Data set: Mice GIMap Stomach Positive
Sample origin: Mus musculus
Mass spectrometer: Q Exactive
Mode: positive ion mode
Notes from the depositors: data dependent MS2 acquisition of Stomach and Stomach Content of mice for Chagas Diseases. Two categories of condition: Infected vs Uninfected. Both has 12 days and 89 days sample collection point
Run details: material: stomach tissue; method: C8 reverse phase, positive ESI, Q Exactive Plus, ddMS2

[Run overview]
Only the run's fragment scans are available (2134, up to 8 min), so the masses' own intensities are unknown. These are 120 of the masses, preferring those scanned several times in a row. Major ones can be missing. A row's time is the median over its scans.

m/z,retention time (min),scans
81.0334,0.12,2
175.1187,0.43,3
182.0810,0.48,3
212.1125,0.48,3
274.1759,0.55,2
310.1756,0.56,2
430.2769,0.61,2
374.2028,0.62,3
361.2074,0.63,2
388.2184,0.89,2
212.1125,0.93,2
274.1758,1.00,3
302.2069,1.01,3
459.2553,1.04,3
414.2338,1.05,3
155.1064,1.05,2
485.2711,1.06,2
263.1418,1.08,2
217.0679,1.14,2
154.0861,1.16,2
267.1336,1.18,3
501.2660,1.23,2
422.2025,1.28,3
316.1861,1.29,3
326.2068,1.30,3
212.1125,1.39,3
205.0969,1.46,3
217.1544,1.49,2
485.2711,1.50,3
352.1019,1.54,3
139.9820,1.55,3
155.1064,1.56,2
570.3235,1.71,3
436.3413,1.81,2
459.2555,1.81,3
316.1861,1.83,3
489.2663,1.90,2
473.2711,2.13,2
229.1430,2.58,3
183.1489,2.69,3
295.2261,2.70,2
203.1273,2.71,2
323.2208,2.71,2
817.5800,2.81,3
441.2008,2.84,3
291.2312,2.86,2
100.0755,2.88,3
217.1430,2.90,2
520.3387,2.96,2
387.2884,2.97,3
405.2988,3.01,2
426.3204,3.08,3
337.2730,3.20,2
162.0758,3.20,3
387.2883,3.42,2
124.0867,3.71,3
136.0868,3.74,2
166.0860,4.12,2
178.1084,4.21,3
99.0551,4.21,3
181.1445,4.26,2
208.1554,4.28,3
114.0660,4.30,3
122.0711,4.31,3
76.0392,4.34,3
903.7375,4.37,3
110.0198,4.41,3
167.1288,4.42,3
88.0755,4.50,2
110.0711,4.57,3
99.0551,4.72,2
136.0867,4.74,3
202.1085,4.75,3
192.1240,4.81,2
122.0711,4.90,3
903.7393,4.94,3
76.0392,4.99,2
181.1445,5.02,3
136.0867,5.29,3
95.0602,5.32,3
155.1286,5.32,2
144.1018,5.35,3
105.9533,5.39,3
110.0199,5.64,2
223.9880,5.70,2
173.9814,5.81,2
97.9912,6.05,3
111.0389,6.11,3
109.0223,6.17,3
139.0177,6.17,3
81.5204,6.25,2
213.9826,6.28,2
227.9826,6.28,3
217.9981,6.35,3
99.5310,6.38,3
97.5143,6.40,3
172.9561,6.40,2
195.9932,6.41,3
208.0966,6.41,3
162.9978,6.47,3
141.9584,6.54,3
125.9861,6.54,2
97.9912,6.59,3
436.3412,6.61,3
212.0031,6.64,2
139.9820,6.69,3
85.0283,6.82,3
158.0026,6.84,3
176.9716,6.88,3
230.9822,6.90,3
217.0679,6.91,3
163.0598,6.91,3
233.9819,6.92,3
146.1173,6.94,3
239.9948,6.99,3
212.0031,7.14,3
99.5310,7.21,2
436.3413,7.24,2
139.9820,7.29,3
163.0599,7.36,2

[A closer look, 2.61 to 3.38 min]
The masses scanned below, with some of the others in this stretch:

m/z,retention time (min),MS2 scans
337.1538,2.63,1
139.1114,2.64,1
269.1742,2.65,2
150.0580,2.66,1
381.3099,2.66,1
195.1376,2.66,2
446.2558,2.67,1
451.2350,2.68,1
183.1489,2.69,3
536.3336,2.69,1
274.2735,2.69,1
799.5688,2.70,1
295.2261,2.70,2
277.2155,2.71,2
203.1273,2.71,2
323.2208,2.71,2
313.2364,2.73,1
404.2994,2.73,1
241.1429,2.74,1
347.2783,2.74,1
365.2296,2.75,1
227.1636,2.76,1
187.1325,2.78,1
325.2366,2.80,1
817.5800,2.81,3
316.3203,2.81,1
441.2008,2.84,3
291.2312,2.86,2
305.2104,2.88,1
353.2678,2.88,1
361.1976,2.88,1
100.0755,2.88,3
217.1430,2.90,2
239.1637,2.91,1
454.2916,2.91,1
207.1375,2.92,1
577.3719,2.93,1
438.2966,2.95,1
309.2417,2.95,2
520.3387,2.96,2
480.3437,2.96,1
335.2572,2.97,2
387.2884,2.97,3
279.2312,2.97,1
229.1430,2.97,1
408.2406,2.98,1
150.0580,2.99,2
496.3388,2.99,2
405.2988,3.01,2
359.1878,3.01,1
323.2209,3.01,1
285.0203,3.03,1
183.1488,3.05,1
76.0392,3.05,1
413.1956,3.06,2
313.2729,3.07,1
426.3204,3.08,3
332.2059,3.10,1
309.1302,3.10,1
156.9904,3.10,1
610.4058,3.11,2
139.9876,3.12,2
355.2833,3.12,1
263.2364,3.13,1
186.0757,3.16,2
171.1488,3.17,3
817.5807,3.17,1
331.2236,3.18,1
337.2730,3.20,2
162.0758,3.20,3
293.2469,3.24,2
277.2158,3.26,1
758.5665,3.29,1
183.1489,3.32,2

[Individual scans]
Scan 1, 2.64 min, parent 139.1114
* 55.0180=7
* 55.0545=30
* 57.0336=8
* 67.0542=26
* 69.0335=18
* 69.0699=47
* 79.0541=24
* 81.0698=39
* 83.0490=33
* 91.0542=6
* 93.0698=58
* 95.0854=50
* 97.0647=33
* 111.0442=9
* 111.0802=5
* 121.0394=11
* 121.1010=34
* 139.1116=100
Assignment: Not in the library, but it fragments like Perillaldehyde (C=C(C)C1CC=C(C=O)CC1) offset by -12.0000 = -C. Likely C9H14O, observed as [M+H]+. The link is tentative.
Peaks:
- 55.0180 C3H3O+ loss of C6H12
- 55.0545 C4H7+ loss of C5H8O
- 57.0336 C3H5O+ loss of C6H10
- 67.0542 C5H7+ loss of C4H8O
- 69.0335 C4H5O+ loss of C5H10
- 69.0699 C5H9+ loss of C4H6O
- 79.0541 C6H7+ loss of C3H8O
- 81.0698 C6H9+ loss of C3H6O
- 83.0490 C5H7O+ loss of C4H8
- 91.0542 C7H7+
- 93.0698 C7H9+ loss of C2H6O
- 95.0854 C7H11+ loss of C2H4O
- 97.0647 C6H9O+ loss of C3H6
- 111.0802 C7H11O+ loss of C2H4
- 121.1010 C9H13+ loss of H2O
- 139.1116 precursor

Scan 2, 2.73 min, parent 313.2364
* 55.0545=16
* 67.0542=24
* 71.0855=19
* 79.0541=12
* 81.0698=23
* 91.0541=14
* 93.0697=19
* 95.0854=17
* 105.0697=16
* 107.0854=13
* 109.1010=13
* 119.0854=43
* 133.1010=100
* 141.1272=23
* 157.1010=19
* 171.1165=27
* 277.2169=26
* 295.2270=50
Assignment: The ion is C18H33O4+.
Peaks:
- 55.0545 C4H7+
- 67.0542 C5H7+
- 71.0855 C5H11+
- 79.0541 C6H7+
- 81.0698 C6H9+
- 91.0541 C7H7+
- 93.0697 C7H9+
- 95.0854 C7H11+
- 105.0697 C8H9+
- 107.0854 C8H11+
- 109.1010 C8H13+
- 119.0854 C9H11+
- 133.1010 C10H13+
- 141.1272 C9H17O+
- 157.1010 C12H13+
- 171.1165 C13H15+
- 295.2270 C18H31O3+ loss of H2O

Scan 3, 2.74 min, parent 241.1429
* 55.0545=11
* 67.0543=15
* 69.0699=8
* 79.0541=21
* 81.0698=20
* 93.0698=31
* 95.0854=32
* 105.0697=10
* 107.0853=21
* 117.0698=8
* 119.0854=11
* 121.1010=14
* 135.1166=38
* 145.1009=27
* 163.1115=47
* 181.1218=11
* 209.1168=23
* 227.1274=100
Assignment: Ion C13H21O4+, likely [M+H]+ of C13H20O4; structure open.
Peaks:
- 55.0545 C4H7+
- 67.0543 C5H7+
- 69.0699 C5H9+
- 79.0541 C6H7+
- 81.0698 C6H9+
- 93.0698 C7H9+
- 95.0854 C7H11+
- 105.0697 C8H9+
- 107.0853 C8H11+
- 117.0698 C9H9+
- 119.0854 C9H11+
- 121.1010 C9H13+
- 135.1166 C10H15+
- 145.1009 C11H13+
- 163.1115 C11H15O+ loss of C2H6O3
- 181.1218 C11H17O2+ loss of C2H4O2
- 209.1168 C12H17O3+ loss of CH4O
- 227.1274 C12H19O4+ loss of CH2

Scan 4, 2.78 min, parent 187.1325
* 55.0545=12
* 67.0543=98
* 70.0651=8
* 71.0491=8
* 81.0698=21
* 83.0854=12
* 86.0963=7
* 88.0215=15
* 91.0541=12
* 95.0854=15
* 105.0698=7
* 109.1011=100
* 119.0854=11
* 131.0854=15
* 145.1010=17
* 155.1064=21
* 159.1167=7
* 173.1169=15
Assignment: Ion C10H19O3+, likely [M+H]+ of C10H18O3; structure open.
Possible structures for C10H18O3 [M+H]+ (probability):
- Methyl 9-oxononanoate, COC(=O)CCCCCCCC=O: 0.17
- other: 0.83
Peaks:
- 55.0545 C4H7+
- 67.0543 C5H7+
- 71.0491 C4H7O+
- 81.0698 C6H9+
- 83.0854 C6H11+
- 91.0541 C7H7+
- 95.0854 C7H11+ loss of C3H8O3
- 105.0698 C8H9+
- 109.1011 C8H13+ loss of C2H6O3
- 119.0854 C9H11+
- 155.1064 C9H15O2+ loss of CH4O
- 173.1169 C9H17O3+ loss of CH2

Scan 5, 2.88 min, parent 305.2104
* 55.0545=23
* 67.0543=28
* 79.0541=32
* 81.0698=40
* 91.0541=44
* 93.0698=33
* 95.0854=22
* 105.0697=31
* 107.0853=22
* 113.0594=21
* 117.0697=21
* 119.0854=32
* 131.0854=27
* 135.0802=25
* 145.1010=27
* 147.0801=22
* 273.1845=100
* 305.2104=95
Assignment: The ion is C19H29O3+.
Peaks:
- 55.0545 C4H7+
- 67.0543 C5H7+
- 79.0541 C6H7+
- 81.0698 C6H9+
- 91.0541 C7H7+
- 93.0698 C7H9+
- 95.0854 C7H11+
- 105.0697 C8H9+
- 107.0853 C8H11+
- 113.0594 C6H9O2+
- 117.0697 C9H9+
- 119.0854 C9H11+
- 131.0854 C10H11+
- 135.0802 C9H11O+
- 145.1010 C11H13+
- 147.0801 C10H11O+
- 273.1845 C18H25O2+ loss of CH4O
- 305.2104 precursor

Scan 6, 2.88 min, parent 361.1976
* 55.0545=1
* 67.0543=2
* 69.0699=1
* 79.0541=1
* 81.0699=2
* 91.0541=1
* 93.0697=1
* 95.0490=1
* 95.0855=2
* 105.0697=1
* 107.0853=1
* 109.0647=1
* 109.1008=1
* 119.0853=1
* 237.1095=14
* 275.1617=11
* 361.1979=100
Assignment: Ion C19H30NaO5+, likely [M+Na]+ of C19H30O5; structure open.
Peaks:
- 55.0545 C4H7+
- 67.0543 C5H7+
- 69.0699 C5H9+
- 79.0541 C6H7+
- 81.0699 C6H9+
- 91.0541 C7H7+
- 93.0697 C7H9+
- 95.0855 C7H11+
- 105.0697 C8H9+
- 107.0853 C8H11+
- 109.1008 C8H13+
- 119.0853 C9H11+
- 237.1095 C11H18NaO4+
- 275.1617 C15H24NaO3+ loss of C4H6O2
- 361.1979 precursor

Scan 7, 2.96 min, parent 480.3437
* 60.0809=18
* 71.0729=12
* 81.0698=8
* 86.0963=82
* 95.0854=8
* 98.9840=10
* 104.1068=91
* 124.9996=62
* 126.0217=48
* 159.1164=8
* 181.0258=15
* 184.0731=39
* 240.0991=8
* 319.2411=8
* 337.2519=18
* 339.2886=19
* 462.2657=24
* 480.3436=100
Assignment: [M+H]+ of C24H50NO6P. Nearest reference: LPC O-16:1; the fit is partial.
Peaks:
- 60.0809 C3H10N+
- 81.0698 C6H9+
- 86.0963 C5H12N+
- 104.1068 C5H14NO+
- 124.9996 C2H6O4P+
- 181.0258 C5H10O5P+
- 184.0731 C5H15NO4P+
- 240.0991 C8H19NO5P+
- 480.3436 precursor

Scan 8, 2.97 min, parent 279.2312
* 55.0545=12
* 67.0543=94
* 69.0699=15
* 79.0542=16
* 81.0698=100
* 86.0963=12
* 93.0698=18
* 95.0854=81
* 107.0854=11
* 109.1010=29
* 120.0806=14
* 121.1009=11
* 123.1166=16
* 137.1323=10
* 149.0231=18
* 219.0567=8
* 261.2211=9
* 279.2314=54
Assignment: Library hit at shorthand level: FA 18:3 | C18H30O2 | [M+H]+.
Peaks:
- 55.0545 C4H7+
- 67.0543 C5H7+
- 69.0699 C5H9+
- 79.0542 C6H7+
- 81.0698 C6H9+
- 93.0698 C7H9+
- 95.0854 C7H11+
- 107.0854 C8H11+
- 109.1010 C8H13+
- 121.1009 C9H13+
- 123.1166 C9H15+
- 137.1323 C10H17+
- 261.2211 C18H29O+ loss of H2O
- 279.2314 precursor

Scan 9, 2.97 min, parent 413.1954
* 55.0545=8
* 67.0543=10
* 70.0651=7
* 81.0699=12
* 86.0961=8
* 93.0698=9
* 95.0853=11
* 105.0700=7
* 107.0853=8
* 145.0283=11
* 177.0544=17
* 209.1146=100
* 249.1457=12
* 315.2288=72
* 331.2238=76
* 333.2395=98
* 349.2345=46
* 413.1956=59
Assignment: Ion C19H34NaO6S+, likely [M+Na]+ of C19H34O6S; structure open.
Peaks:
- 55.0545 C4H7+
- 67.0543 C5H7+
- 81.0699 C6H9+
- 93.0698 C7H9+
- 95.0853 C7H11+
- 105.0700 C8H9+
- 107.0853 C8H11+
- 177.0544 C10H9O3+
- 209.1146 C10H18NaO3+
- 249.1457 C13H22NaO3+
- 315.2288 C19H32NaO2+ loss of H2O4S
- 331.2238 C19H32NaO3+ loss of H2O3S
- 333.2395 C19H34NaO3+ loss of SO3
- 349.2345 C19H34NaO4+ loss of O2S
- 413.1956 precursor

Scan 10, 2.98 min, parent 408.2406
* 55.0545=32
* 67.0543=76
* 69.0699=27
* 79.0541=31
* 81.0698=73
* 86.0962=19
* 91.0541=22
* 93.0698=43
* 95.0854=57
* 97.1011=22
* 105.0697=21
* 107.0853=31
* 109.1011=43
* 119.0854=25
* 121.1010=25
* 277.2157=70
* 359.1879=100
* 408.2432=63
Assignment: Ion C19H38NO6S+, likely [M+NH4]+ of C19H34O6S; structure open.
Peaks:
- 55.0545 C4H7+
- 67.0543 C5H7+
- 69.0699 C5H9+
- 79.0541 C6H7+
- 81.0698 C6H9+
- 91.0541 C7H7+
- 93.0698 C7H9+
- 95.0854 C7H11+
- 97.1011 C7H13+
- 105.0697 C8H9+
- 107.0853 C8H11+
- 109.1011 C8H13+
- 119.0854 C9H11+
- 121.1010 C9H13+
- 277.2157 C18H29O2+
- 359.1879 C18H31O5S+
- 408.2432 precursor

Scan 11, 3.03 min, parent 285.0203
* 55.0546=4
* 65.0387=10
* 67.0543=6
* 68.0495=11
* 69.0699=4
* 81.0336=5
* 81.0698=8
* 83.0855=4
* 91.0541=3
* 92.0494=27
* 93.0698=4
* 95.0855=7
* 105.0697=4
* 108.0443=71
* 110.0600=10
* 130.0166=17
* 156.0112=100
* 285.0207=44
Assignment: Tentative: Sulfachloropyridazine (C10H9ClN4O2S, [M+H]+), Nc1ccc(S(=O)(=O)Nc2ccc(Cl)nn2)cc1, or a close isomer.
Peaks:
- 65.0387 C5H5+
- 68.0495 C4H6N+
- 92.0494 C6H6N+
- 108.0443 C6H6NO+
- 110.0600 C6H8NO+
- 130.0166 C4H5ClN3+
- 156.0112 C6H6NO2S+
- 285.0207 precursor

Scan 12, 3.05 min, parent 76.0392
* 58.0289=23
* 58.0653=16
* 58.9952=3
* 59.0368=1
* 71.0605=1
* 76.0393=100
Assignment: Ion C2H6NO2+, likely [M+H]+ of C2H5NO2; structure open. Likely class: Carboxylic acids and derivatives.
Possible structures for C2H5NO2 [M+H]+ (probability):
- Glycine, NCC(=O)O: 0.45
- other: 0.55
Peaks:
- 58.0289 C2H4NO+ loss of H2O
- 76.0393 precursor

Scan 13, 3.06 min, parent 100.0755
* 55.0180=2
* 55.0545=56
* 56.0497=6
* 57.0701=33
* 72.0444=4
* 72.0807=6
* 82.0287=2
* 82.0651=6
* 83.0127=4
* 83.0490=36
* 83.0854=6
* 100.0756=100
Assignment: The ion is C5H10NO+.
Peaks:
- 55.0545 C4H7+ loss of CH3NO
- 56.0497 C3H6N+ loss of C2H4O
- 57.0701 C4H9+ loss of HNCO
- 72.0444 C3H6NO+ loss of C2H4
- 72.0807 C4H10N+ loss of CO
- 82.0651 C5H8N+ loss of H2O
- 83.0490 C5H7O+ loss of NH3
- 100.0756 precursor

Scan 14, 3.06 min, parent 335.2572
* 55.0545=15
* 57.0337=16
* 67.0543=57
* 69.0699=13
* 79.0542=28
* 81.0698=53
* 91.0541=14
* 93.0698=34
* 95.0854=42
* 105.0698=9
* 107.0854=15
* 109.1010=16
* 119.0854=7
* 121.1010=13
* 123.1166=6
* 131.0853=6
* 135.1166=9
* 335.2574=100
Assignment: The ion is C21H35O3+.
Peaks:
- 55.0545 C4H7+
- 57.0337 C3H5O+
- 67.0543 C5H7+
- 69.0699 C5H9+
- 79.0542 C6H7+
- 81.0698 C6H9+
- 91.0541 C7H7+
- 93.0698 C7H9+
- 95.0854 C7H11+
- 105.0698 C8H9+
- 107.0854 C8H11+
- 109.1010 C8H13+
- 119.0854 C9H11+
- 121.1010 C9H13+
- 123.1166 C9H15+
- 131.0853 C10H11+
- 135.1166 C10H15+
- 335.2574 precursor

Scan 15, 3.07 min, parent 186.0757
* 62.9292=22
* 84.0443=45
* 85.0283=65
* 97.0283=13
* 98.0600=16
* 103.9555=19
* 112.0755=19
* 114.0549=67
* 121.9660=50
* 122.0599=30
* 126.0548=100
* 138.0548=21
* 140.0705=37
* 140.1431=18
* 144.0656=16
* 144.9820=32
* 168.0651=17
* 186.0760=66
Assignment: Tentative composition C8H12NO4+.
Peaks:
- 84.0443 C4H6NO+
- 85.0283 C4H5O2+
- 97.0283 C5H5O2+ loss of C3H7NO2
- 98.0600 C5H8NO+ loss of C3H4O3
- 112.0755 C6H10NO+ loss of C2H2O3
- 114.0549 C5H8NO2+ loss of C3H4O2
- 122.0599 C7H8NO+ loss of CH2O2 + H2O
- 126.0548 C6H8NO2+ loss of C2H4O2
- 138.0548 C7H8NO2+ loss of CH4O2
- 140.0705 C7H10NO2+ loss of CH2O2
- 144.0656 C6H10NO3+ loss of C2H2O
- 168.0651 C8H10NO3+ loss of H2O
- 186.0760 precursor

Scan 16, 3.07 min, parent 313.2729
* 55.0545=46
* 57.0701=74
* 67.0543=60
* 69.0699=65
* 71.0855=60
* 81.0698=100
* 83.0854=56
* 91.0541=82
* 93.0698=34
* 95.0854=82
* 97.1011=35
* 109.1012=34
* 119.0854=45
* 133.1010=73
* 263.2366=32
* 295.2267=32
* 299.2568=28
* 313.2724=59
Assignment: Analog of Methyl 12-hydroxyoctadecanoate (CCCCCCC(O)CCCCCCCCCCC(=O)OC); mass difference -2.0157, -H2. Formula C19H36O3, [M+H]+. The formula is firmer than the structure.
Peaks:
- 55.0545 C4H7+
- 57.0701 C4H9+
- 67.0543 C5H7+
- 69.0699 C5H9+
- 71.0855 C5H11+
- 81.0698 C6H9+
- 83.0854 C6H11+
- 91.0541 C7H7+
- 93.0698 C7H9+
- 95.0854 C7H11+
- 97.1011 C7H13+
- 109.1012 C8H13+
- 119.0854 C9H11+
- 133.1010 C10H13+
- 263.2366 C18H31O+
- 313.2724 precursor

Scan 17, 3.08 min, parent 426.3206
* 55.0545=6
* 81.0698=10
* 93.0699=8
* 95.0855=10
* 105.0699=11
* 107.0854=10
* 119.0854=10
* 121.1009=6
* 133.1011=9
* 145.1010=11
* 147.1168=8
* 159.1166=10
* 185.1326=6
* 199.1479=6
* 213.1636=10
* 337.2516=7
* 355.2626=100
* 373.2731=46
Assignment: C24H40O5, seen as [M+NH4]+. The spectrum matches cholic acid, CC(CCC(=O)O)C1CCC2C3C(O)CC4CC(O)CCC4(C)C3CC(O)C12C (MSI level 2).
Peaks:
- 55.0545 C4H7+
- 81.0698 C6H9+
- 93.0699 C7H9+
- 95.0855 C7H11+
- 105.0699 C8H9+
- 107.0854 C8H11+
- 119.0854 C9H11+
- 121.1009 C9H13+
- 133.1011 C10H13+
- 145.1010 C11H13+
- 147.1168 C11H15+
- 159.1166 C12H15+
- 185.1326 C14H17+
- 199.1479 C15H19+
- 213.1636 C16H21+
- 337.2516 C24H33O+
- 355.2626 C24H35O2+
- 373.2731 C24H37O3+ loss of 2 H2O + NH3

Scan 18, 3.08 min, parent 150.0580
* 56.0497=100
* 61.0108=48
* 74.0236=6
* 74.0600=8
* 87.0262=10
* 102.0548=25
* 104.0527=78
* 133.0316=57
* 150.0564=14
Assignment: Methionine, C5H11NO2S, [M+H]+, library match (level 2). SMILES CSCCC(N)C(=O)O.
Peaks:
- 56.0497 C3H6N+ loss of C2H6O2S
- 61.0108 C2H5S+ loss of C3H7NO2
- 74.0236 C2H4NO2+ loss of C3H8S
- 74.0600 C3H8NO+ loss of C2H4OS
- 87.0262 C4H7S+ loss of CH5NO2
- 102.0548 C4H8NO2+ loss of CH4S
- 104.0527 C4H10NS+ loss of CH2O2
- 133.0316 C5H9O2S+ loss of NH3
- 150.0564 precursor

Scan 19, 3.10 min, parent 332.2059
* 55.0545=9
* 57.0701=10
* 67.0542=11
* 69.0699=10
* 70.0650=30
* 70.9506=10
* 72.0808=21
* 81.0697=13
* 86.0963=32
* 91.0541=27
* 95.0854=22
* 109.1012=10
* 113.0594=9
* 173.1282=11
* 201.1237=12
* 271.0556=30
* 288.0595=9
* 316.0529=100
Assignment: Tentative composition C16H30NO6+. A better scan would help confirm this.
Peaks:
- 55.0545 C4H7+
- 57.0701 C4H9+
- 67.0542 C5H7+
- 69.0699 C5H9+
- 70.0650 C4H8N+
- 72.0808 C4H10N+
- 81.0697 C6H9+
- 86.0963 C5H12N+
- 91.0541 C7H7+
- 95.0854 C7H11+
- 109.1012 C8H13+
- 113.0594 C6H9O2+

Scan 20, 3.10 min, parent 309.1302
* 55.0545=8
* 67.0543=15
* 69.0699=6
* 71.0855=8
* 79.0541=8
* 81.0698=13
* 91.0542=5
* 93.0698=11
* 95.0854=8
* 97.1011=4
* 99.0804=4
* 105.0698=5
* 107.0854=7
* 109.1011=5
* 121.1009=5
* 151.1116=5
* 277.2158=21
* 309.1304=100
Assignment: Tentative composition C14H22NaO6+. Another ion of the same compound would help confirm this.
Peaks:
- 55.0545 C4H7+
- 67.0543 C5H7+
- 69.0699 C5H9+
- 71.0855 C5H11+
- 79.0541 C6H7+
- 81.0698 C6H9+
- 91.0542 C7H7+
- 93.0698 C7H9+
- 95.0854 C7H11+
- 97.1011 C7H13+
- 99.0804 C6H11O+
- 105.0698 C8H9+
- 107.0854 C8H11+
- 109.1011 C8H13+
- 121.1009 C9H13+
- 151.1116 C10H15O+
- 309.1304 precursor

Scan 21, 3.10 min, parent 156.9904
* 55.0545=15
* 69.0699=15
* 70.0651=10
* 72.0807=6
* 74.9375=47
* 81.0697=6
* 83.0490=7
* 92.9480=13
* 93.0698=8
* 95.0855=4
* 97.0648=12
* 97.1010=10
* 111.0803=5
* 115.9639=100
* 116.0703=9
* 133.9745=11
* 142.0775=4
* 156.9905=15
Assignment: Likely inorganic or metal-containing ion.

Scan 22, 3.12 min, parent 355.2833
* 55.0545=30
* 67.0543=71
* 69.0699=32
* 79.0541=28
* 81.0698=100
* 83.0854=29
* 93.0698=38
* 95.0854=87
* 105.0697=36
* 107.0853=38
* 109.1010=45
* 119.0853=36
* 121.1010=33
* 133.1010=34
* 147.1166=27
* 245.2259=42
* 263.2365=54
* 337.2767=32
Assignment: Ion C21H39O4+, likely [M+H]+ of C21H38O4; structure open.
Peaks:
- 55.0545 C4H7+
- 67.0543 C5H7+
- 69.0699 C5H9+
- 79.0541 C6H7+
- 81.0698 C6H9+
- 83.0854 C6H11+
- 93.0698 C7H9+
- 95.0854 C7H11+
- 105.0697 C8H9+
- 107.0853 C8H11+
- 109.1010 C8H13+
- 119.0853 C9H11+
- 121.1010 C9H13+
- 133.1010 C10H13+
- 147.1166 C11H15+
- 245.2259 C18H29+
- 263.2365 C18H31O+ loss of C3H8O3

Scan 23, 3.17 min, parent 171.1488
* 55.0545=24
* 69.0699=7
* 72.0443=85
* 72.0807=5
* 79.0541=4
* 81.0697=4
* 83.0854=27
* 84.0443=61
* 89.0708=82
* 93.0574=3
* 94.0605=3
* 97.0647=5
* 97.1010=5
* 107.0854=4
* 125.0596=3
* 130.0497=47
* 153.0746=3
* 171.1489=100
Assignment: Ion C9H19N2O+, likely [M+H]+ of C9H18N2O; structure open.
Possible structures for C9H18N2O [M+H]+ (probability):
- 3-Cyclohexyl-1,1-dimethylurea, CN(C)C(=O)NC1CCCCC1: 0.14
- other: 0.86
Peaks:
- 55.0545 C4H7+
- 69.0699 C5H9+
- 72.0443 C3H6NO+ loss of C6H13N
- 72.0807 C4H10N+ loss of C5H9NO
- 79.0541 C6H7+
- 81.0697 C6H9+ loss of C3H10N2O
- 83.0854 C6H11+ loss of C3H8N2O
- 84.0443 C4H6NO+ loss of C5H13N
- 89.0708 C3H9N2O+ loss of C6H10
- 97.0647 C6H9O+ loss of C3H10N2
- 97.1010 C7H13+ loss of C2H6N2O
- 107.0854 C8H11+
- 171.1489 precursor

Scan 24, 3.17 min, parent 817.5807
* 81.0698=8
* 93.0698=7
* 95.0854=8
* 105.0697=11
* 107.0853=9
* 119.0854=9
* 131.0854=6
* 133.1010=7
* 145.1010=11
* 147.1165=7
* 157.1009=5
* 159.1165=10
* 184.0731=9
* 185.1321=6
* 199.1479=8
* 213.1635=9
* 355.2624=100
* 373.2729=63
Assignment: The ion is C48H81O10+.
Peaks:
- 81.0698 C6H9+
- 93.0698 C7H9+
- 95.0854 C7H11+
- 105.0697 C8H9+
- 107.0853 C8H11+
- 119.0854 C9H11+
- 131.0854 C10H11+
- 133.1010 C10H13+
- 145.1010 C11H13+
- 147.1165 C11H15+
- 157.1009 C12H13+
- 159.1165 C12H15+
- 185.1321 C14H17+
- 199.1479 C15H19+
- 213.1635 C16H21+
- 355.2624 C24H35O2+
- 373.2729 C24H37O3+

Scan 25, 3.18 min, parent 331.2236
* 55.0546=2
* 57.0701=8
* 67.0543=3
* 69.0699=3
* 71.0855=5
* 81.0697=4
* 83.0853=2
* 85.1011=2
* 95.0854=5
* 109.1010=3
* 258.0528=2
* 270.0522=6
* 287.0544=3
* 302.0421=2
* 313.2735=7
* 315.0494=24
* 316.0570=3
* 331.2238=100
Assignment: Tentative composition C19H32NaO3+.

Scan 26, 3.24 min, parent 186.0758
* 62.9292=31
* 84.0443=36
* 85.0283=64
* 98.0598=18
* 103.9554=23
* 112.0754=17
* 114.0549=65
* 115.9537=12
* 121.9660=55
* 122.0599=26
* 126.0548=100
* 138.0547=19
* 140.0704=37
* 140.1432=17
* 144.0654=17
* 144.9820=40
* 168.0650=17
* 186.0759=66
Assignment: The ion is C8H12NO4+.
Peaks:
- 84.0443 C4H6NO+
- 85.0283 C4H5O2+
- 98.0598 C5H8NO+ loss of C3H4O3
- 112.0754 C6H10NO+ loss of C2H2O3
- 114.0549 C5H8NO2+ loss of C3H4O2
- 122.0599 C7H8NO+ loss of CH2O2 + H2O
- 126.0548 C6H8NO2+ loss of C2H4O2
- 138.0547 C7H8NO2+ loss of CH4O2
- 140.0704 C7H10NO2+ loss of CH2O2
- 144.0654 C6H10NO3+ loss of C2H2O
- 168.0650 C8H10NO3+ loss of H2O
- 186.0759 precursor

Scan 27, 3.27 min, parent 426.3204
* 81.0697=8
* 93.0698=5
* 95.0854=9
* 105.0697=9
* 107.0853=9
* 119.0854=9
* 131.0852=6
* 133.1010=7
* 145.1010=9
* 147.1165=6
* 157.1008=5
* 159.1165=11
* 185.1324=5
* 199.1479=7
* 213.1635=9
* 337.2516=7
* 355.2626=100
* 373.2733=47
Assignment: Level 2: cholic acid | C24H40O5 | [M+NH4]+ | CC(CCC(=O)O)C1CCC2C3C(O)CC4CC(O)CCC4(C)C3CC(O)C12C.
Peaks:
- 81.0697 C6H9+
- 93.0698 C7H9+
- 95.0854 C7H11+
- 105.0697 C8H9+
- 107.0853 C8H11+
- 119.0854 C9H11+
- 131.0852 C10H11+
- 133.1010 C10H13+
- 145.1010 C11H13+
- 147.1165 C11H15+
- 157.1008 C12H13+
- 159.1165 C12H15+
- 185.1324 C14H17+
- 199.1479 C15H19+
- 213.1635 C16H21+
- 337.2516 C24H33O+
- 355.2626 C24H35O2+
- 373.2733 C24H37O3+ loss of 2 H2O + NH3

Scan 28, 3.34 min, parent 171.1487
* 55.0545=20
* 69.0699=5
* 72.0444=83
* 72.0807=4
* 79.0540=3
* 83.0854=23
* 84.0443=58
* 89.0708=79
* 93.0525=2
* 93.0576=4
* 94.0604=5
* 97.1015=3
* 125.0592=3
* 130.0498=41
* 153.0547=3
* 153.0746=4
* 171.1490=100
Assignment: Ion C9H19N2O+, likely [M+H]+ of C9H18N2O; structure open.
Possible structures for C9H18N2O [M+H]+ (probability):
- 3-Cyclohexyl-1,1-dimethylurea, CN(C)C(=O)NC1CCCCC1: 0.14
- other: 0.86
Peaks:
- 55.0545 C4H7+
- 69.0699 C5H9+
- 72.0444 C3H6NO+ loss of C6H13N
- 72.0807 C4H10N+ loss of C5H9NO
- 83.0854 C6H11+ loss of C3H8N2O
- 84.0443 C4H6NO+ loss of C5H13N
- 89.0708 C3H9N2O+ loss of C6H10
- 171.1490 precursor

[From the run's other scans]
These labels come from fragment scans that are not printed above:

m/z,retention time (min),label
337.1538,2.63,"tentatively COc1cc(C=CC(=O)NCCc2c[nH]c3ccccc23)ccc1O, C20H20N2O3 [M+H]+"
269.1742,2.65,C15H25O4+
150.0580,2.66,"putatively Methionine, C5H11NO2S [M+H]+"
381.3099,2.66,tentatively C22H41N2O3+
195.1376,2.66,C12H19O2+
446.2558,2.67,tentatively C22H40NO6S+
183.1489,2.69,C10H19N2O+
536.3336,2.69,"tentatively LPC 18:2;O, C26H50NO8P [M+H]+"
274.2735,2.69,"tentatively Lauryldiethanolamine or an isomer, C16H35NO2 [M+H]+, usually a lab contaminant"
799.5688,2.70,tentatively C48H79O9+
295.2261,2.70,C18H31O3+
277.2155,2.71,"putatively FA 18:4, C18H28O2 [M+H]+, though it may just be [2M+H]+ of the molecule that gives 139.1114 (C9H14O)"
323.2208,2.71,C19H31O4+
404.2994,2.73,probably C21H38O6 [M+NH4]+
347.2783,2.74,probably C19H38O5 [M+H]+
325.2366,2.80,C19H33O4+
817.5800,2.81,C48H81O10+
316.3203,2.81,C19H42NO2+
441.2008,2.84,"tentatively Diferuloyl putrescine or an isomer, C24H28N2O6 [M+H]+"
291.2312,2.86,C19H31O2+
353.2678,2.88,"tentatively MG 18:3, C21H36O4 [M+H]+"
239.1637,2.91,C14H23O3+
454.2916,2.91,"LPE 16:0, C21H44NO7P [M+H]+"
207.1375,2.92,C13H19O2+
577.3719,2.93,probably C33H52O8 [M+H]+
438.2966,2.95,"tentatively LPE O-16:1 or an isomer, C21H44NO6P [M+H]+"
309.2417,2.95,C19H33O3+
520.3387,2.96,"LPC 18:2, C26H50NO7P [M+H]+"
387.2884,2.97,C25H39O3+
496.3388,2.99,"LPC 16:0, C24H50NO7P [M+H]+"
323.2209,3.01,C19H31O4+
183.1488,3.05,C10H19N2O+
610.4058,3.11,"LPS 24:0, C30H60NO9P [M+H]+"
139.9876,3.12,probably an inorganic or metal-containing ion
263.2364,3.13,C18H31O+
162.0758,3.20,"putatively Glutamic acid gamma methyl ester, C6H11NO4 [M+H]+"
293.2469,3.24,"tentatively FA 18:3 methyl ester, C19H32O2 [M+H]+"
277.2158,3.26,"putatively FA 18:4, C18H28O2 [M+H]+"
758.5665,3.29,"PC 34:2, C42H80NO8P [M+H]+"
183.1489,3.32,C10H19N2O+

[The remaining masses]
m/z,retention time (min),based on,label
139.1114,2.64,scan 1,probably C9H14O [M+H]+
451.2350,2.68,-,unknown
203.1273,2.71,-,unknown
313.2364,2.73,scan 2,C18H33O4+
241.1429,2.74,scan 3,probably C13H20O4 [M+H]+
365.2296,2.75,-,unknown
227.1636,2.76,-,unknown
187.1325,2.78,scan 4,probably C10H18O3 [M+H]+
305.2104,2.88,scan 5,C19H29O3+
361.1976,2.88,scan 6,probably C19H30O5 [M+Na]+
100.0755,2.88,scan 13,C5H10NO+
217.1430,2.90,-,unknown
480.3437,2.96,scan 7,"tentatively LPC O-16:1 or an isomer, C24H50NO6P [M+H]+"
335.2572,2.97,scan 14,C21H35O3+
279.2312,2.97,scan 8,"putatively FA 18:3, C18H30O2 [M+H]+"
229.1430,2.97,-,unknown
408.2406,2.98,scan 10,probably C19H34O6S [M+NH4]+
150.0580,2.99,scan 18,"putatively Methionine, C5H11NO2S [M+H]+"
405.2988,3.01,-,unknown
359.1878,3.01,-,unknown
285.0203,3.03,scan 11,"tentatively Sulfachloropyridazine or an isomer, C10H9ClN4O2S [M+H]+, often an added standard"
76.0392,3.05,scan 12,probably C2H5NO2 [M+H]+
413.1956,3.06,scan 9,probably C19H34O6S [M+Na]+
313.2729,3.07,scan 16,probably C19H36O3 [M+H]+
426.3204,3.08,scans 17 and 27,"putatively cholic acid, C24H40O5 [M+NH4]+"
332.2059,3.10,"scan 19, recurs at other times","tentatively C16H30NO6+ (perhaps background, or a peak's tail)"
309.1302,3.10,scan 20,tentatively C14H22NaO6+
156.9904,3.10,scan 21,probably an inorganic or metal-containing ion
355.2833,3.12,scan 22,probably C21H38O4 [M+H]+
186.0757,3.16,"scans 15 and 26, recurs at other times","tentatively C8H12NO4+ (perhaps background, or a peak's tail)"
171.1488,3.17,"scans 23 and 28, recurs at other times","probably C9H18N2O [M+H]+ (perhaps background, or a peak's tail)"
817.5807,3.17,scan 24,C48H81O10+
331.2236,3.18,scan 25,tentatively C19H32NaO3+
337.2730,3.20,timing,probably [M+H-H2O]+ of the molecule that gives 355.2833 (C21H38O4)

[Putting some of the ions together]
- At 3.12 min, 2 masses probably come from one molecule, C21H38O4: 355.2833 [M+H]+ and 337.2730 [M+H-H2O]+.